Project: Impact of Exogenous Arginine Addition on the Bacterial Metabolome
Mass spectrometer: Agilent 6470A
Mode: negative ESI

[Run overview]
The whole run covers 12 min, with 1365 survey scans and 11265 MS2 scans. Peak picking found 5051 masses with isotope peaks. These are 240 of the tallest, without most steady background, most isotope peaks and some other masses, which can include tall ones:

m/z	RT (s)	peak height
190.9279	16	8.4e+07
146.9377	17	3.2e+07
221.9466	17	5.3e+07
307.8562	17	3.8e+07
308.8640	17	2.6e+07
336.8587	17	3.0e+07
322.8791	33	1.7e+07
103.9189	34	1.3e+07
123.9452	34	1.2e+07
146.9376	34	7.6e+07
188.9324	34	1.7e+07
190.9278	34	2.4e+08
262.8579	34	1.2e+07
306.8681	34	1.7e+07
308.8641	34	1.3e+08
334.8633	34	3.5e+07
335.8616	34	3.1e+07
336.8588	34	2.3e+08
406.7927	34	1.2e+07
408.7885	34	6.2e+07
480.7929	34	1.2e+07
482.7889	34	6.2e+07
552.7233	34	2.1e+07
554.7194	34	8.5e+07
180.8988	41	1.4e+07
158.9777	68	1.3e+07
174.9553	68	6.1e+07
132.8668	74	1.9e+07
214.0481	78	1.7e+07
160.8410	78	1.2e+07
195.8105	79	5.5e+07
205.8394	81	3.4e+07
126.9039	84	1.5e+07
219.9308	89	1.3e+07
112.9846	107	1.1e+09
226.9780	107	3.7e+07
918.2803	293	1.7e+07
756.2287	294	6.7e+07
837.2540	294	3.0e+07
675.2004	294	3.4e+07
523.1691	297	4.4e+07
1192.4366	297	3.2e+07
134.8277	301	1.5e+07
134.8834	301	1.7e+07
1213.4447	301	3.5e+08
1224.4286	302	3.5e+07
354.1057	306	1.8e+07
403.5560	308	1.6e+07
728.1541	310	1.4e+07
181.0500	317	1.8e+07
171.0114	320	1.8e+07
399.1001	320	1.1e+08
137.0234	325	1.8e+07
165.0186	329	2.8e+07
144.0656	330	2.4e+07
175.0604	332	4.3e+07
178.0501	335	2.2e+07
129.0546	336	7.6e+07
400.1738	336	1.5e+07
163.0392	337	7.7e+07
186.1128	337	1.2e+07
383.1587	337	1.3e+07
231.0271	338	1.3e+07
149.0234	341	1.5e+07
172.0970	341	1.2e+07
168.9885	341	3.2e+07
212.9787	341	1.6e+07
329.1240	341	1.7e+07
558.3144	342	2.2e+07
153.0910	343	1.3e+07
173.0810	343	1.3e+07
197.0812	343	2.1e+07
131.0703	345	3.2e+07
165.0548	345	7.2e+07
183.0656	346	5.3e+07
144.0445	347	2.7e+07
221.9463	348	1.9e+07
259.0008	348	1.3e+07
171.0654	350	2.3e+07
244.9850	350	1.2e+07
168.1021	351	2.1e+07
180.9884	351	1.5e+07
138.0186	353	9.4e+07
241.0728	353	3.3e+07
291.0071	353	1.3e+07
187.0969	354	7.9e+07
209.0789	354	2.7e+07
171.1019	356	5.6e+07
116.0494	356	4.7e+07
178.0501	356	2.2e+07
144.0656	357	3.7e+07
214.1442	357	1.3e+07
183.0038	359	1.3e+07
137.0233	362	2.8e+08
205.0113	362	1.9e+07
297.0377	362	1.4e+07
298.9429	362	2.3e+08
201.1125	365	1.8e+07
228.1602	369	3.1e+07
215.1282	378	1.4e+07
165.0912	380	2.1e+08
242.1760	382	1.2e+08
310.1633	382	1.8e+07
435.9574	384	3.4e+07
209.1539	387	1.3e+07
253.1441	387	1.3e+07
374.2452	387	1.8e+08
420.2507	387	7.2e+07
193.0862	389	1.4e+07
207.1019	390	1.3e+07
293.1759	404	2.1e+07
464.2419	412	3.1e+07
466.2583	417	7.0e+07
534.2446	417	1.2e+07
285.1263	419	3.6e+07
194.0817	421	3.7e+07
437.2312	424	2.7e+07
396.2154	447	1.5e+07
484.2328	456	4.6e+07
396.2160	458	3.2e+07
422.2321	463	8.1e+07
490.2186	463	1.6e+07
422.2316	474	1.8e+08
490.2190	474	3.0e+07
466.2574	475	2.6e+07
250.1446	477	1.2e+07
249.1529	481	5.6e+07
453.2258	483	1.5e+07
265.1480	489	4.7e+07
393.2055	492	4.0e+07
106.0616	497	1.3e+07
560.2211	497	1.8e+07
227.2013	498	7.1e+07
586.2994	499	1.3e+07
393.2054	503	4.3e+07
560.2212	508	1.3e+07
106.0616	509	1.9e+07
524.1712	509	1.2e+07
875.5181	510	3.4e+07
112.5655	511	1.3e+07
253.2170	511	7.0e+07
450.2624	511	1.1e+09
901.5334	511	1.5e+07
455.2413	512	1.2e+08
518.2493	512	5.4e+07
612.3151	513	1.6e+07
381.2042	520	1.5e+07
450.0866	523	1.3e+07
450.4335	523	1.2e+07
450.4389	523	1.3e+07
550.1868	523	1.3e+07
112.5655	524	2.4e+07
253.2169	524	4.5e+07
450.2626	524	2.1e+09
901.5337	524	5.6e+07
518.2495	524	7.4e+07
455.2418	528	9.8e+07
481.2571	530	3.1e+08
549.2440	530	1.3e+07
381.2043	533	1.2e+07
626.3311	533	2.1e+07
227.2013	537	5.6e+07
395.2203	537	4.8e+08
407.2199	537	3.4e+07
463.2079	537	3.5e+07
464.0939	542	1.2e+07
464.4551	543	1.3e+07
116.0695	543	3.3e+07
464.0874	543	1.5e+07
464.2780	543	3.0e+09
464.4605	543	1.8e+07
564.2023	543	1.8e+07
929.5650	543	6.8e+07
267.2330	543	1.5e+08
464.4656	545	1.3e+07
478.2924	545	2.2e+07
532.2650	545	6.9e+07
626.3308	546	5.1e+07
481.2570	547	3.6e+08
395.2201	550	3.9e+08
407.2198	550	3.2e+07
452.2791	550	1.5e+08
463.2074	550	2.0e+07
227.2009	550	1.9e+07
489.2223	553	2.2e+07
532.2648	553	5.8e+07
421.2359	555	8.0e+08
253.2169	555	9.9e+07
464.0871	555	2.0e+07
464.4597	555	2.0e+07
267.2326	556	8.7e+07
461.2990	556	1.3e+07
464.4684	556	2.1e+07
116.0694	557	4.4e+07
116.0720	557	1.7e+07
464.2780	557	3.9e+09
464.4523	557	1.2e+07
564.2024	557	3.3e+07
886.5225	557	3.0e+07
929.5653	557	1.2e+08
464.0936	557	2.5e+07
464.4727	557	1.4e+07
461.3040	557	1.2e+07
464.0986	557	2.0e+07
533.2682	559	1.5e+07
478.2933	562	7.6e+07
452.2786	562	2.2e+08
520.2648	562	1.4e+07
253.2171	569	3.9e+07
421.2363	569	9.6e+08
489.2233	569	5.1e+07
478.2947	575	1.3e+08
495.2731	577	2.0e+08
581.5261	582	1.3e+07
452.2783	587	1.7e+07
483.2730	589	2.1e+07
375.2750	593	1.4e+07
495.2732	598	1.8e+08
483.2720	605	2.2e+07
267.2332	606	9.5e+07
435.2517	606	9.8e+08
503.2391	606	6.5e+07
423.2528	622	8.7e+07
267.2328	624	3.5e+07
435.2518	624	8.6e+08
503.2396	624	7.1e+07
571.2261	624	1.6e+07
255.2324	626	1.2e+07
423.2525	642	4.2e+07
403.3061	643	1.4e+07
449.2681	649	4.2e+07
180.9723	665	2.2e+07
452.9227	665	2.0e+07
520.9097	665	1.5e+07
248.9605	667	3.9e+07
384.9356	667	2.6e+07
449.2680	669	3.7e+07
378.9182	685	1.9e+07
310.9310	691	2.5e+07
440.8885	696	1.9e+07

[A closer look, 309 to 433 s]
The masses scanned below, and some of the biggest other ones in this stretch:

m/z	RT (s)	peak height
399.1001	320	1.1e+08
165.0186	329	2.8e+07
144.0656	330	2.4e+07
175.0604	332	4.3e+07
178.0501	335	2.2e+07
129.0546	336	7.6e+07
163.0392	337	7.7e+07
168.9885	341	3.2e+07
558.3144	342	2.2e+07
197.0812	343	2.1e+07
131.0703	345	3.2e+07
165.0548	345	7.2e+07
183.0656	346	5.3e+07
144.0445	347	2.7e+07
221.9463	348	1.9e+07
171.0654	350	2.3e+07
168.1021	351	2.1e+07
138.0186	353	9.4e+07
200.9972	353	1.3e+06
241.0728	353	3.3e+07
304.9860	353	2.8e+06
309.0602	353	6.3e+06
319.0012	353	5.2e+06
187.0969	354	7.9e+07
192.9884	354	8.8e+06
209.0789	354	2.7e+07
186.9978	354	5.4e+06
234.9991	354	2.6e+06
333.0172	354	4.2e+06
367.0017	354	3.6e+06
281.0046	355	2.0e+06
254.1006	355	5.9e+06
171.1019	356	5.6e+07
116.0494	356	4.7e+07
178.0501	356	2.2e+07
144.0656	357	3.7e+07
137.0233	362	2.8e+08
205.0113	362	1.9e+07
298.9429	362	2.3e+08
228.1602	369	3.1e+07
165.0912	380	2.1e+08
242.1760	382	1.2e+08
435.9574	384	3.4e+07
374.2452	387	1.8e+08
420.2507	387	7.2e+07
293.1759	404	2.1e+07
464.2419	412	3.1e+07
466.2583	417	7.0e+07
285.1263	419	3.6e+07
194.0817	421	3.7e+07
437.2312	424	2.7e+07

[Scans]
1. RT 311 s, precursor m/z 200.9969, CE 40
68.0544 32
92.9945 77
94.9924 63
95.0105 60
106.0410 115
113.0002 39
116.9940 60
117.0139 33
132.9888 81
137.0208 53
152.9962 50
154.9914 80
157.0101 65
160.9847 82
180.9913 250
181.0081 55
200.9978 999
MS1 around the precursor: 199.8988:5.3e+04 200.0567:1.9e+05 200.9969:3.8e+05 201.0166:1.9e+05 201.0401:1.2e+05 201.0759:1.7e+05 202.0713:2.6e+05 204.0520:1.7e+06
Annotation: Neutral losses: HF to 180.9913, CH2O2 to 154.9914. The spectrum may be mixed.

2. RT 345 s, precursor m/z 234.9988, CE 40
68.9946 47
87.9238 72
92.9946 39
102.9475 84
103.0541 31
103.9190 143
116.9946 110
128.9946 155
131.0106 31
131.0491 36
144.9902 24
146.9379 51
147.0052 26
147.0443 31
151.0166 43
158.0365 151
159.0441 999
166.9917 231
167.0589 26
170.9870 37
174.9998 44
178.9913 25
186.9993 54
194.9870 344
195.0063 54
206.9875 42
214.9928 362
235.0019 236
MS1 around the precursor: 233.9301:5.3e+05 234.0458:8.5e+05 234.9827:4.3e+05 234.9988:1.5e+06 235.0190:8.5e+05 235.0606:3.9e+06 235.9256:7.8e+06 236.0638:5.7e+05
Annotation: Ion formula C7H2F7O-; adduct and structure open. This ion alone may not settle the call. Some main peaks are unassigned, so the spectrum may be mixed. The spectrum may be mixed.

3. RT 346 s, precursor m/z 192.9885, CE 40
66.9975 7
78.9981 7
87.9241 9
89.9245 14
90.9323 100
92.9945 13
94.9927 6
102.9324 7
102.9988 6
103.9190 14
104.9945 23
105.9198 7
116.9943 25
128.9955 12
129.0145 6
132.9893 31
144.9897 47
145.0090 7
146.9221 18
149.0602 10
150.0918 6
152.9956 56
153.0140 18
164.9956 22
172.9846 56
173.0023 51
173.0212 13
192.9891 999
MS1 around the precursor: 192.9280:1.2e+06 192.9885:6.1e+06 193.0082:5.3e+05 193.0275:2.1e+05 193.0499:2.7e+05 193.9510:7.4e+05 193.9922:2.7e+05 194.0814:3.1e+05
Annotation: Ion formula C5F7-; adduct and structure open. This ion alone may not settle the call.

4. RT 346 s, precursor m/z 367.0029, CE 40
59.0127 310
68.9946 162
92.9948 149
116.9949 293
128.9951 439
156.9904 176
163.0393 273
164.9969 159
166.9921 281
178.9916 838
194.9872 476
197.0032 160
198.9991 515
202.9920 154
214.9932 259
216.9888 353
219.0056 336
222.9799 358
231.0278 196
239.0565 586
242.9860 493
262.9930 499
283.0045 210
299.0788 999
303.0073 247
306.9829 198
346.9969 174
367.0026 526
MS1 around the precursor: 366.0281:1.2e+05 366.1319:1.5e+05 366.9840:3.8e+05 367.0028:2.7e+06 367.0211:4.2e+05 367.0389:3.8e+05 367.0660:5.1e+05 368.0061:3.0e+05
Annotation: Neutral losses: HF to 346.9969, C2H4O2 to 306.9829.

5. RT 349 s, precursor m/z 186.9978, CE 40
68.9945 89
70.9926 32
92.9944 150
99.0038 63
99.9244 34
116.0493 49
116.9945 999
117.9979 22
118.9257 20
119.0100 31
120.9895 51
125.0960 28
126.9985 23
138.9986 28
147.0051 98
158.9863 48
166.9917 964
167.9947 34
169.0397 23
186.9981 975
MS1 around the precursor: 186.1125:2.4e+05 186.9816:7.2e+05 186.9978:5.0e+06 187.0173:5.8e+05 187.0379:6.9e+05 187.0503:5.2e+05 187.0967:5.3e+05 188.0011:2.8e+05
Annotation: Ion formula probably C6HF6-. Confidence 0.80.
Annotated peaks: 68.9945 = CF3- (C5HF3 lost); 92.9944 = C3F3- (C3HF3 lost); 99.0038 = C5HF2- (CF4 lost); 116.9945 = C5F3- (CHF3 lost); 166.9917 = C6F5- (HF lost); 186.9981 = precursor

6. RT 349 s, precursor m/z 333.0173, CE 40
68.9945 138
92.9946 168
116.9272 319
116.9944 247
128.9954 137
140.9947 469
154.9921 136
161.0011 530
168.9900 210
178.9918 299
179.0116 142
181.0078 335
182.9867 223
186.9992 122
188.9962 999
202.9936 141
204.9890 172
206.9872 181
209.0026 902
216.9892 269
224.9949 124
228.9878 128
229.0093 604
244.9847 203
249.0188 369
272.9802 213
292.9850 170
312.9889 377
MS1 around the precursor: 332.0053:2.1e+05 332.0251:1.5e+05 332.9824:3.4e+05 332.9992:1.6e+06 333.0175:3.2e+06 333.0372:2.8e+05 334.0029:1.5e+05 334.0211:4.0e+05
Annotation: Reads as cobalt adduct ion (CoC7H18N2O7S-). Confidence 0.62.

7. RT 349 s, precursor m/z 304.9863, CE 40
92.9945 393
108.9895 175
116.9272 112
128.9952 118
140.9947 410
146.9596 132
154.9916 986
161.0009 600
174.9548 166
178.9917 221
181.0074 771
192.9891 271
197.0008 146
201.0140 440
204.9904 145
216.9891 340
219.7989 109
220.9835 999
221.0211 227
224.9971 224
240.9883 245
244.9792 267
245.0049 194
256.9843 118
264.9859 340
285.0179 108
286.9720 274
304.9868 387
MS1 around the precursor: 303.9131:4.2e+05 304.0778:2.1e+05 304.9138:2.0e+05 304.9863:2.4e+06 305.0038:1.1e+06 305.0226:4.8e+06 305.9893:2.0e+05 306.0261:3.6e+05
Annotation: Ion formula probably C7H4F6NaO5-. This ion alone may not settle the call. Confidence 0.74. The spectrum may be mixed.
Annotated peaks: 154.9916 = C5H2F2NaO2- (C2H2F4O3 lost); 181.0074 = C4H3F6O- (C3HNaO4 lost); 192.9891 = C5H2F4NaO2- (C2H2F2O3 lost); 197.0008 = C5H3F5NaO- (C2HFO4 lost); 224.9971 = C5H3F6O3- (C2HNaO2 lost); 240.9883 = C6H3F5NaO3- (CHFO2 lost); 256.9843 = C6H3F5NaO4- (CHFO lost); 304.9868 = precursor

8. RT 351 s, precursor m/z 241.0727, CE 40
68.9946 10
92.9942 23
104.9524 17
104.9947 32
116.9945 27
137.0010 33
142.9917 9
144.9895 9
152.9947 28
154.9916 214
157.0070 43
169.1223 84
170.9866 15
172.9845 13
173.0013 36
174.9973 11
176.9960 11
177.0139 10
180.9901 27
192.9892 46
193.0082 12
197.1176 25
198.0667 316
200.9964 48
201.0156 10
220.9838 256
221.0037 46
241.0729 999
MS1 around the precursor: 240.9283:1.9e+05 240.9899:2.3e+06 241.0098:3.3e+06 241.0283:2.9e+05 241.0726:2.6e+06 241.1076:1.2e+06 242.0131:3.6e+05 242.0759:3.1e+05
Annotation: Ion formula C12H9N4O2-; adduct and structure open. The spectrum may be mixed.

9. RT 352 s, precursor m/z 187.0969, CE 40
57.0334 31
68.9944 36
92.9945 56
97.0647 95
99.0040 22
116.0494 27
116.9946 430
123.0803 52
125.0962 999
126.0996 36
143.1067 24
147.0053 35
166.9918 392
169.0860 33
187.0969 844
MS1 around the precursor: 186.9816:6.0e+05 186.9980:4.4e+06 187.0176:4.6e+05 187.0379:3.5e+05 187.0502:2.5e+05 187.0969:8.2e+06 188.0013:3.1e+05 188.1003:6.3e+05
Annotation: C9H15O4-; most likely C9H16O4 as [M-H]-. No structure assigned. Confidence 0.88.
Possible structures for C9H16O4 [M-H]- (probability): Azelaic acid, O=C(O)CCCCCCCC(=O)O: 0.32; Aspinonene, CC(O)C=CC(O)(CO)C1OC1C: 0.03; something else: 0.65
Annotated peaks: 97.0647 = C6H9O- (C3H6O3 lost); 123.0803 = C8H11O- (CH2O2 + H2O lost); 125.0962 = C8H13O- (CH2O3 lost); 187.0969 = precursor

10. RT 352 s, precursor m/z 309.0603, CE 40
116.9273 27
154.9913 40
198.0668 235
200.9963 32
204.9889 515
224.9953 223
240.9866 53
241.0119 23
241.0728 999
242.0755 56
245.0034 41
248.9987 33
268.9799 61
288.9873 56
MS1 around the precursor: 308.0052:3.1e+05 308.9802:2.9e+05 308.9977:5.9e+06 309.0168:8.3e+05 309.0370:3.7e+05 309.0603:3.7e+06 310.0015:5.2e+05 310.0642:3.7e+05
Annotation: Tentatively lumichrome, Cc1cc2nc3[nH]c(=O)[nH]c(=O)c3nc2cc1C or a related isomer (C12H10N4O2, [M-H+HCOONa]-). This ion alone may not settle the call. Confidence 0.51. The spectrum may be mixed.
Annotated peaks: 198.0668 = C11H8N3O- (C2H2NNaO3 lost); 241.0728 = C12H9N4O2- (CHNaO2 lost)

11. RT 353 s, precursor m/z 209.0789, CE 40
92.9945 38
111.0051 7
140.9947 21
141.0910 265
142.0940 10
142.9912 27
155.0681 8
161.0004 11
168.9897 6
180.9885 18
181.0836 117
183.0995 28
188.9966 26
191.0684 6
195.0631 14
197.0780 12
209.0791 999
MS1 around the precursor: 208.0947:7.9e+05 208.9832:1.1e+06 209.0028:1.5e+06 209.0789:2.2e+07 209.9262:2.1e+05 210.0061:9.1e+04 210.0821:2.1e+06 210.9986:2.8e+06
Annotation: Comes out with scan 9, and the two masses fit one molecule, C9H16O4, as [M-H]- there and [M+Na-2H]- here. So this ion is probably C9H14NaO4-.
Annotated peaks: 92.9945 = C3H2NaO2- (C6H12O2 lost); 141.0910 = C8H13O2- (CHNaO2 lost); 181.0836 = C8H14NaO3- (CO lost); 195.0631 = C8H12NaO4- (CH2 lost); 209.0791 = precursor

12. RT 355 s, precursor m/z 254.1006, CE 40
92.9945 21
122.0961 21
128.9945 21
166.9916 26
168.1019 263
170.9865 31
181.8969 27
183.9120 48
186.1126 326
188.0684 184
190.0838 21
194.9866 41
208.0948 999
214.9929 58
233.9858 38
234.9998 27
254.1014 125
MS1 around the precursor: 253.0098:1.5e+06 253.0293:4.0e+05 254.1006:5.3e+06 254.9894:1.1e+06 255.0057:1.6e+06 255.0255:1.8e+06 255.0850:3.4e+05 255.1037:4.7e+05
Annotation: Ion formula probably C10H17NNaO5-. This ion alone may not settle the call. Confidence 0.82.
Annotated peaks: 168.1019 = C9H14NO2- (CH3NaO3 lost); 186.1126 = C9H16NO3- (CHNaO2 lost); 208.0948 = C9H15NNaO3- (CH2O2 lost); 254.1014 = precursor

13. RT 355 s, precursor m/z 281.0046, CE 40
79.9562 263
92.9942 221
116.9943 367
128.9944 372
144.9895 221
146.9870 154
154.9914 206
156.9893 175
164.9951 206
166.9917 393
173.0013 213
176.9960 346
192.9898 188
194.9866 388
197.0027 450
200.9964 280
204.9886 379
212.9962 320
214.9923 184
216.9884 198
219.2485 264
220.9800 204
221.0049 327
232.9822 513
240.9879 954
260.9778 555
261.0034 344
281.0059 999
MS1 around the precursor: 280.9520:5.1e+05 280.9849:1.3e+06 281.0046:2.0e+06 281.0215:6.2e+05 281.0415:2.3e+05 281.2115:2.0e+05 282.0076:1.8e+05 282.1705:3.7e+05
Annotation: Ion formula probably C8H4F7O3-. This ion alone may not settle the call. Confidence 0.80. The spectrum may be mixed.
Annotated peaks: 92.9942 = C3F3- (C5H4F4O3 lost); 116.9943 = C5F3- (C3H4F4O3 lost); 154.9914 = C5F5- (C3H4F2O3 lost); 156.9893 = C2F7- (C6H4O3 lost); 164.9951 = C6HF4O- (C2H3F3O2 lost); 173.0013 = C5H2F5O- (C3H2F2O2 lost); 200.9964 = C6H2F5O2- (C2H2F2O lost); 204.9886 = C6F7- (C2H4O3 lost); 212.9962 = C7H2F5O2- (CH2F2O lost); 216.9884 = C7F7- (CH2O2 + H2O lost); 221.0049 = C6H3F6O2- (C2HFO lost); 232.9822 = C7F7O- (CH4O2 lost); 281.0059 = precursor

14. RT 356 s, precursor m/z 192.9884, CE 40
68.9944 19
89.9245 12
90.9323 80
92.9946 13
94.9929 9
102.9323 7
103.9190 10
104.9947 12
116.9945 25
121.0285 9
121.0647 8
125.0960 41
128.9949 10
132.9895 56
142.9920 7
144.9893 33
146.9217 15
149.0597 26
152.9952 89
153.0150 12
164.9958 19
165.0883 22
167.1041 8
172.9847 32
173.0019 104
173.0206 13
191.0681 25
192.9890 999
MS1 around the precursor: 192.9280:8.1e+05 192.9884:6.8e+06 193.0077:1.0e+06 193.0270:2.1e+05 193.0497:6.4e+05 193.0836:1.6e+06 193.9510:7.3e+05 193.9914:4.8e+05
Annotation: Ion formula probably C5F7-. This ion alone may not settle the call.

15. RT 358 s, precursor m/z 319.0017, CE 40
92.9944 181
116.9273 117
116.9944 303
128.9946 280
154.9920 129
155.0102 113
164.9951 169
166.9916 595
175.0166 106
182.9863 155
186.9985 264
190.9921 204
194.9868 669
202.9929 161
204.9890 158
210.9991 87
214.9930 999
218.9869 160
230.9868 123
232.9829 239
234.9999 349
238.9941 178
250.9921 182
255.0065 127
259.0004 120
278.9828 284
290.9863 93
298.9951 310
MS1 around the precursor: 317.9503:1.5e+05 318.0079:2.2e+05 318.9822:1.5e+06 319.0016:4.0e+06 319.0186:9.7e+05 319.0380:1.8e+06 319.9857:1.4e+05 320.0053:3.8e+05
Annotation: Neutral losses: HF to 298.9951. Tentative formulas, best first: C11H6F3N2O4S-, score 0.20. The spectrum may be mixed.

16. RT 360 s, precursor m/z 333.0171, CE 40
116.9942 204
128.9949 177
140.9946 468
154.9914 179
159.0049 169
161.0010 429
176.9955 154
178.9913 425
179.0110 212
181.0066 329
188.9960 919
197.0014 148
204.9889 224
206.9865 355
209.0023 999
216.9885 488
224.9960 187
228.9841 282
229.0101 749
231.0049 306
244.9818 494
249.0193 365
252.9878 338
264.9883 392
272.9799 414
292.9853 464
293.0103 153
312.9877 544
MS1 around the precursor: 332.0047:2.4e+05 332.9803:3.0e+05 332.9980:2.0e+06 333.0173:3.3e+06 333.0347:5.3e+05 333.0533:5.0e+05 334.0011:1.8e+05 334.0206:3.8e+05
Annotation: Reads as cobalt adduct ion (CoC7H18N2O7S-). Confidence 0.62. The spectrum may be mixed.

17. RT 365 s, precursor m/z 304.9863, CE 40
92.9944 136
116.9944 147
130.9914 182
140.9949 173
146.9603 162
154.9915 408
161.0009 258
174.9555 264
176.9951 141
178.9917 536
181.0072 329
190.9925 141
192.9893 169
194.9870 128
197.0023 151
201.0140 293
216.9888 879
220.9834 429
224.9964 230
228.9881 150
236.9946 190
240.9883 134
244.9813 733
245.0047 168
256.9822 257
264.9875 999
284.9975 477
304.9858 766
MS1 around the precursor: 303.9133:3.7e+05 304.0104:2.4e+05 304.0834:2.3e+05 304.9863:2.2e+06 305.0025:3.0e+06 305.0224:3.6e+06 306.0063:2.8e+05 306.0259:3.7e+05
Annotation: Tentative formulas, best first: C10H4F3N2O4S-, score 0.32. The spectrum may be mixed.

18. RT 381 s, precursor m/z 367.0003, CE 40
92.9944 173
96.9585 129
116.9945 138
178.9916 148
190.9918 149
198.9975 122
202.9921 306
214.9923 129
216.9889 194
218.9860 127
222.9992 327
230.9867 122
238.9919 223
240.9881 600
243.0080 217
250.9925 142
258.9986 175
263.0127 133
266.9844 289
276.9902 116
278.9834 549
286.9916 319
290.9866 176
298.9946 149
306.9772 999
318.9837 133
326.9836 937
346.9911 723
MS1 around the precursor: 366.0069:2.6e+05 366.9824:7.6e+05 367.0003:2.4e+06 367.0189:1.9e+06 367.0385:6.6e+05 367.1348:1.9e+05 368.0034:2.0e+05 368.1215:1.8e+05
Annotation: Neutral losses: HF to 346.9911, C2H4O2 to 306.9772. The spectrum may be mixed.

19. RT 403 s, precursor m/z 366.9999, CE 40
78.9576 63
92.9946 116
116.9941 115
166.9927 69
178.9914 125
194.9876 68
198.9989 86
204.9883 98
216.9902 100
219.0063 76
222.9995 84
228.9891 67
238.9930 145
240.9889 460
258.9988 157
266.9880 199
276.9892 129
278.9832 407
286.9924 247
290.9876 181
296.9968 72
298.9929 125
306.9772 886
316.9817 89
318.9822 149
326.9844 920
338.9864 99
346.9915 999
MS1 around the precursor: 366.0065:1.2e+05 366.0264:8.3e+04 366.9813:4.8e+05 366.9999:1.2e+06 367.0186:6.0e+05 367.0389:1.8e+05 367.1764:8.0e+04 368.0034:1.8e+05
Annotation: Neutral losses: HF to 346.9915, C2H4O2 to 306.9772. The spectrum may be mixed.

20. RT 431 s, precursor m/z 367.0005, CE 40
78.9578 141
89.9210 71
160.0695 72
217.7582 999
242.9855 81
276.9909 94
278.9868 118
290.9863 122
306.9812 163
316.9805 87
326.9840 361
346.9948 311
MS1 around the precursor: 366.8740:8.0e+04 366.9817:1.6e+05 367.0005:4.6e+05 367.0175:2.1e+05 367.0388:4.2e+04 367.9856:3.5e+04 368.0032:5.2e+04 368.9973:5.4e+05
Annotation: Reads as inorganic or metal-containing ion. Confidence 0.65. The spectrum may be mixed.

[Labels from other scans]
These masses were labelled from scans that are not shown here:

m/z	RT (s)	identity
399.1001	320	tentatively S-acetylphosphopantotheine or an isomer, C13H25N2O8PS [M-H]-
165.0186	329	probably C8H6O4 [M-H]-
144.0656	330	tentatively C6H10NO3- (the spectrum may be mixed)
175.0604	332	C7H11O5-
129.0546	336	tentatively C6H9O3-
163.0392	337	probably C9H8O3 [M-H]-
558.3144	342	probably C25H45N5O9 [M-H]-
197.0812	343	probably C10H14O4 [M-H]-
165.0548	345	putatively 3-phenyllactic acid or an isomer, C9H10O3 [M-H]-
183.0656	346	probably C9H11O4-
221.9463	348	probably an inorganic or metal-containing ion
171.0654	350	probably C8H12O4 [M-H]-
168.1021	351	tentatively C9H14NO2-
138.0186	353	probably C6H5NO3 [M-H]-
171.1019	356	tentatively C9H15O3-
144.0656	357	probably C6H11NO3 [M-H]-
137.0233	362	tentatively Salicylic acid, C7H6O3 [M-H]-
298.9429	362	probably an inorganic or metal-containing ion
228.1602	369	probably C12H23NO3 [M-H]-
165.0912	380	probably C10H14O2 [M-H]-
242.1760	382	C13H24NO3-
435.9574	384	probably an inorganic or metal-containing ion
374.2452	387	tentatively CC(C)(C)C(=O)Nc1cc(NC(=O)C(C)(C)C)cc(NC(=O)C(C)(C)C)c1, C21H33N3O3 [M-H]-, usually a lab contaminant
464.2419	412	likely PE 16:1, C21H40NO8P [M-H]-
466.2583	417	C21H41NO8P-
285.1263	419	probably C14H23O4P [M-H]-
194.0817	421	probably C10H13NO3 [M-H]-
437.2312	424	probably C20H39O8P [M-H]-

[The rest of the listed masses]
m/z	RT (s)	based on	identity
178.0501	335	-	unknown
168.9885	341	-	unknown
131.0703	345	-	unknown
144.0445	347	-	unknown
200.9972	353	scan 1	unknown
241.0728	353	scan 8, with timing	probably [M-H]- of the molecule that gives 309.0602 (tentatively lumichrome or an isomer)
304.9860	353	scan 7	tentatively C7H4F6NaO5- (the spectrum may be mixed)
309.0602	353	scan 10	tentatively lumichrome or an isomer, C12H10N4O2 [M-H+HCOONa]- (the spectrum may be mixed)
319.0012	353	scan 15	unknown
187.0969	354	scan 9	probably C9H16O4 [M-H]-
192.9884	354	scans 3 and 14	probably C5F7-
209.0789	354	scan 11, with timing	probably [M+Na-2H]- of the molecule that gives 187.0969 (C9H16O4)
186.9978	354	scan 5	tentatively C6HF6-
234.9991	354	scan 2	probably C7H2F7O- (the spectrum may be mixed)
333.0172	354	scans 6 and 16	probably a cobalt adduct ion
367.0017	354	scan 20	probably an inorganic or metal-containing ion
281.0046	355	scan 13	tentatively C8H4F7O3- (the spectrum may be mixed)
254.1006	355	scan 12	tentatively C10H17NNaO5-
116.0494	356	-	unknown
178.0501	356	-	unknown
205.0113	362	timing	probably [M-H+HCOONa]- of the molecule that gives 137.0233 (tentatively Salicylic acid)
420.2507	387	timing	probably [M+HCOO]- of the molecule that gives 374.2452 (C21H33N3O3), usually a lab contaminant
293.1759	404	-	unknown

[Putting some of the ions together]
- At 353 s, 2 masses probably come from one molecule, tentatively lumichrome or an isomer (C12H10N4O2): 309.0602 [M-H+HCOONa]- and 241.0728 [M-H]-.
- At 354 s, 2 masses probably come from one molecule, C9H16O4: 187.0969 [M-H]- and 209.0789 [M+Na-2H]-.
- At 362 s, 2 masses probably come from one molecule, tentatively Salicylic acid (C7H6O3): 137.0233 [M-H]- and 205.0113 [M-H+HCOONa]-.
- At 387 s, 2 masses probably come from one molecule, tentatively CC(C)(C)C(=O)Nc1cc(NC(=O)C(C)(C)C)cc(NC(=O)C(C)(C)C)c1 (C21H33N3O3), usually a lab contaminant: 374.2452 [M-H]- and 420.2507 [M+HCOO]-.